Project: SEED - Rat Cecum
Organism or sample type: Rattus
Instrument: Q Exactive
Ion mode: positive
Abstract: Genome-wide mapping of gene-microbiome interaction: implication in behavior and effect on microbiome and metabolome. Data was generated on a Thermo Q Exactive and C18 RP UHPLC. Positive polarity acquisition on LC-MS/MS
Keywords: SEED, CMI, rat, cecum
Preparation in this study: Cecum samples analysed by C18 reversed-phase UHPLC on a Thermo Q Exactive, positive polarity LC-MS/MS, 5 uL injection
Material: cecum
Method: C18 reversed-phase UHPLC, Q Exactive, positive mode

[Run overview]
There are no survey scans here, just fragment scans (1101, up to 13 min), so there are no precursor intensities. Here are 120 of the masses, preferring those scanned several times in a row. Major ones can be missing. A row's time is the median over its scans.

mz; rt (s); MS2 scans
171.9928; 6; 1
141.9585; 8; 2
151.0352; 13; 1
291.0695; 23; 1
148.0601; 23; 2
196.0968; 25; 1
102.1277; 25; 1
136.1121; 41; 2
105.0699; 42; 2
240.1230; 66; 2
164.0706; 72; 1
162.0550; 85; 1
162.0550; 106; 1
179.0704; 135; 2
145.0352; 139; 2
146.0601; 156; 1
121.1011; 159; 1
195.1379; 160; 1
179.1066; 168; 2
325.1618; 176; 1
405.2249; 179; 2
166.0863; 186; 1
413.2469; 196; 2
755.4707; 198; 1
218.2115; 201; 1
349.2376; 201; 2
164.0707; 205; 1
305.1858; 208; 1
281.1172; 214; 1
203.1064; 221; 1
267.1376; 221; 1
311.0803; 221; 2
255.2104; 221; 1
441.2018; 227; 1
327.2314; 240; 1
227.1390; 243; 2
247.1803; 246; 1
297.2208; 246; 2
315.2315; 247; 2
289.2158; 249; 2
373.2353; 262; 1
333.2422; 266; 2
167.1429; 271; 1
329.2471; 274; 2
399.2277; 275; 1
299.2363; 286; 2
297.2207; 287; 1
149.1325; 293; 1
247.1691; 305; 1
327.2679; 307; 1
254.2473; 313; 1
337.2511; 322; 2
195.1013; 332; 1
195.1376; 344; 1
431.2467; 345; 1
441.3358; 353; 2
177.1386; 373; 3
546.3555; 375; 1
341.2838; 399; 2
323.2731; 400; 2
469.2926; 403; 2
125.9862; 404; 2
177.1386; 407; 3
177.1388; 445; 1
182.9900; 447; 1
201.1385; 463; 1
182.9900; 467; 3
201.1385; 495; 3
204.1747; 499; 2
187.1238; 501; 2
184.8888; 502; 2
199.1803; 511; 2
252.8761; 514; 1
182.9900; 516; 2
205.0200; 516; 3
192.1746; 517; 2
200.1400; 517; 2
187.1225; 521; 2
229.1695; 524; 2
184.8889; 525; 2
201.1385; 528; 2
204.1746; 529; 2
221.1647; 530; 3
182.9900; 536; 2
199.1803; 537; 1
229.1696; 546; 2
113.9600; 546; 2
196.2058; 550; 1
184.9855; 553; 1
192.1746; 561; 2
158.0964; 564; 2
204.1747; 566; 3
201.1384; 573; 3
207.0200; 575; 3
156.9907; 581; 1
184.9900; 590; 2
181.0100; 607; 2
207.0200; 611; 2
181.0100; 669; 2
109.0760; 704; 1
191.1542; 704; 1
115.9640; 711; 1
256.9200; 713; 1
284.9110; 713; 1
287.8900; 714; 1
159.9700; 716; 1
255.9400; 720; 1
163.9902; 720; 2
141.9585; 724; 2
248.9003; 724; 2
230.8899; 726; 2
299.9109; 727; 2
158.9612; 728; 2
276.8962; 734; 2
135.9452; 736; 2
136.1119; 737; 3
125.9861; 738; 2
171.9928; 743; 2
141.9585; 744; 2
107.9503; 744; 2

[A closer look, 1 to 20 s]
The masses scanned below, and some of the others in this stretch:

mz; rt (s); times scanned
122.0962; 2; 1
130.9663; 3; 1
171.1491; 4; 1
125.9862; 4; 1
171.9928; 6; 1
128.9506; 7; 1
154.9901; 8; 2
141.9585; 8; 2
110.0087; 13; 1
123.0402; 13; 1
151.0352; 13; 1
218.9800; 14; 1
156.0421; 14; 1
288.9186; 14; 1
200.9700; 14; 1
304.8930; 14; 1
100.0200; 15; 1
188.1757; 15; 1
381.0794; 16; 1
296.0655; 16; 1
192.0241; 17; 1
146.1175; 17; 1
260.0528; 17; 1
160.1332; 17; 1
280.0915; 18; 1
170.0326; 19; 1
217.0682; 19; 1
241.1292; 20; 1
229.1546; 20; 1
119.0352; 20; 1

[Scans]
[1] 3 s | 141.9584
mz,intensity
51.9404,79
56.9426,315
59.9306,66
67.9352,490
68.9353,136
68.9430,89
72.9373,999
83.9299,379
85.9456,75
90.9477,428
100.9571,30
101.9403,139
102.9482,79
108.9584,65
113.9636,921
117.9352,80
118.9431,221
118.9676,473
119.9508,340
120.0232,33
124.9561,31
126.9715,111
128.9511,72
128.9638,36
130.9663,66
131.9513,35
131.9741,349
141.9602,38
Reads as inorganic or metal-containing ion. (p = 0.80)

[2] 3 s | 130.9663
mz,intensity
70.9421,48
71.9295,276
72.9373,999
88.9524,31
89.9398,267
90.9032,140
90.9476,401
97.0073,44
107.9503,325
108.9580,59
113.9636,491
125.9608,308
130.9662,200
Reads as inorganic or metal-containing ion. (p = 0.80)

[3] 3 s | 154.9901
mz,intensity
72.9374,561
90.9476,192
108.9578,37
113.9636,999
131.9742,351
Reads as inorganic or metal-containing ion. (p = 0.80)

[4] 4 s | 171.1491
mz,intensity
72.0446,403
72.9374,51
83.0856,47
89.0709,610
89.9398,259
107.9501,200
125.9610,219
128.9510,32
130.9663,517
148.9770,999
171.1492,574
Best ion formula, uncertain: C9H19N2O+. Some main peaks are unassigned, so the spectrum may be mixed.

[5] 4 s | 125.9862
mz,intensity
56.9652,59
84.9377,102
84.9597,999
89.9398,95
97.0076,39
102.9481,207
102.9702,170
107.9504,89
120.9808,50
Reads as inorganic or metal-containing ion. (p = 0.80)

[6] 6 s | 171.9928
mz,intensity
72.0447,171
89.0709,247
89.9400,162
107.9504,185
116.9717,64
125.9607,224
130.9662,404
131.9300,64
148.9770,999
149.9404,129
Reads as inorganic or metal-containing ion. (p = 0.80)

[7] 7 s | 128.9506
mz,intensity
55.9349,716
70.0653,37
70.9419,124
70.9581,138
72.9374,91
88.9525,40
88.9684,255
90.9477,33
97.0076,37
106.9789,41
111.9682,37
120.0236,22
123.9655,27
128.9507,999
Reads as inorganic or metal-containing ion. (p = 0.80)

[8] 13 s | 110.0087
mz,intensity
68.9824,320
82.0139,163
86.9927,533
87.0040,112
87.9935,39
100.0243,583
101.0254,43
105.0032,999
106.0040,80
Likely magnesium adduct ion: MgC3H4NO2+. (p = 0.96)

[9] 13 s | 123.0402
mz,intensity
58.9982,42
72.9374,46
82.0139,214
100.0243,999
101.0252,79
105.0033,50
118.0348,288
Likely magnesium adduct ion: MgC4H7N2O+. (p = 0.89)

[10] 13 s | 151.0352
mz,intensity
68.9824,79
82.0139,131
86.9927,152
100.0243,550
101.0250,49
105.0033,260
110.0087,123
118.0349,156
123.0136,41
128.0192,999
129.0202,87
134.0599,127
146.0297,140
Likely magnesium adduct ion: MgC5H7N2O2+. (p = 0.79)

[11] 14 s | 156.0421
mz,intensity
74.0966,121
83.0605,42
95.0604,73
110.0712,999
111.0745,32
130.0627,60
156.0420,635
Reads as inorganic or metal-containing ion. A better scan would help confirm this. (p = 0.78)

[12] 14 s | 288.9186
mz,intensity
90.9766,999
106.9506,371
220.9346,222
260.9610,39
Reads as inorganic or metal-containing ion. (p = 0.80)

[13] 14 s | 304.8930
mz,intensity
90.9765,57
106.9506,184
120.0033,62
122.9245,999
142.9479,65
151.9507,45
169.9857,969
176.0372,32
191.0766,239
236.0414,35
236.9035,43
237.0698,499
Reads as inorganic or metal-containing ion. (p = 0.80)

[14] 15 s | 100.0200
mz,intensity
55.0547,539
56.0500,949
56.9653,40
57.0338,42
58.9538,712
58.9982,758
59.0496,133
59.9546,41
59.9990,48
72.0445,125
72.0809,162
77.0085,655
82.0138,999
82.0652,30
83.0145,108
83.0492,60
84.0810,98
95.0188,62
Unassigned.

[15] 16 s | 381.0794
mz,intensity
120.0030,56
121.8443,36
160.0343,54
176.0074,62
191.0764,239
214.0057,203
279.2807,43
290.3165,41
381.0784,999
Reads as inorganic or metal-containing ion. A better scan would help confirm this. (p = 0.78)

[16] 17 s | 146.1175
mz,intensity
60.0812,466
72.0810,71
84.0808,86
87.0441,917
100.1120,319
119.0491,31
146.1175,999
Ion formula C7H16NO2+; adduct and structure open. (p = 1.00).
Annotated peaks:
  60.0812 = C3H10N+
  72.0810 = C4H10N+
  84.0808 = C5H10N+
  87.0441 = C4H7O2+
  100.1120 = C6H14N+
  146.1175 = C7H16NO2+ precursor

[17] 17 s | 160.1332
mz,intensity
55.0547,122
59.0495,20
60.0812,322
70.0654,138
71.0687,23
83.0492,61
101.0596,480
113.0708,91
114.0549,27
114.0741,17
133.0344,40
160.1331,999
Ion formula C8H18NO2+; adduct and structure open. (p = 1.00).
Annotated peaks:
  55.0547 = C4H7+
  59.0495 = C3H7O+
  60.0812 = C3H10N+
  70.0654 = C4H8N+
  83.0492 = C5H7O+
  101.0596 = C5H9O2+
  160.1331 = C8H18NO2+ precursor

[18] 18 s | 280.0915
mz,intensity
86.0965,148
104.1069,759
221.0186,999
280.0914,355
Best structure, with high confidence: Glycero-3-phosphocholine, C[N+](C)(C)CCOP(=O)([O-])OCC(O)CO (C8H20NO6P, [M+Na]+). (p = 0.98). Class: Glycerophospholipids.
Annotated peaks:
  86.0965 = C5H12N+
  104.1069 = C5H14NO+ choline
  221.0186 = C5H11NaO6P+ (*CCOP(=O)([O-])OCC(O)CO)
  280.0914 = C8H20NNaO6P+ precursor
Possible structures for C8H20NO6P [M+Na]+ (probability):
  0.98 Glycero-3-phosphocholine, C[N+](C)(C)CCOP(=O)([O-])OCC(O)CO
  0.02 none of these

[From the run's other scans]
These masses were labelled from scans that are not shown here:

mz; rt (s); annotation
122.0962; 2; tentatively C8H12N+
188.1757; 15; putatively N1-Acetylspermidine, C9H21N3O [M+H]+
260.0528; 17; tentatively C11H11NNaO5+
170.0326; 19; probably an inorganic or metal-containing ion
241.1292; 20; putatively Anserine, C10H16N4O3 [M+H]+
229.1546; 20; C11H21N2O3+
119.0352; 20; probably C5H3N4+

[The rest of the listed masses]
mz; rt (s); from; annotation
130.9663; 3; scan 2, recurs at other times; probably an inorganic or metal-containing ion (perhaps background, or a peak's tail)
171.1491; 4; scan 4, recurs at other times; tentatively C9H19N2O+ (the spectrum may be mixed) (perhaps background, or a peak's tail)
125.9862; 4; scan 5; probably an inorganic or metal-containing ion
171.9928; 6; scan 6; probably an inorganic or metal-containing ion
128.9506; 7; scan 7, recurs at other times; probably an inorganic or metal-containing ion (perhaps background, or a peak's tail)
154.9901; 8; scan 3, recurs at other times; probably an inorganic or metal-containing ion (perhaps background, or a peak's tail)
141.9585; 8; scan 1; probably an inorganic or metal-containing ion
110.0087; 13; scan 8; probably a magnesium adduct ion
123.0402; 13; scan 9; probably a magnesium adduct ion
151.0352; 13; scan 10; probably a magnesium adduct ion
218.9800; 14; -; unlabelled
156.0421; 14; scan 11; probably an inorganic or metal-containing ion
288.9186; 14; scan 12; probably an inorganic or metal-containing ion
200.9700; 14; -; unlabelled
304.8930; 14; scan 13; probably an inorganic or metal-containing ion
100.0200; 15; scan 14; unlabelled
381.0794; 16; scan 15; probably an inorganic or metal-containing ion
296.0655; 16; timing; probably [M+K]+ of the molecule that gives 280.0915 (Glycero-3-phosphocholine)
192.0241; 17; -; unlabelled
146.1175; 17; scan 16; C7H16NO2+
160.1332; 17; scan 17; C8H18NO2+
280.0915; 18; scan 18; Glycero-3-phosphocholine, C8H20NO6P [M+Na]+
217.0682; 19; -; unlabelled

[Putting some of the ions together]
- At 18 s, 2 masses probably come from one molecule, Glycero-3-phosphocholine (C8H20NO6P): 280.0915 [M+Na]+ and 296.0655 [M+K]+.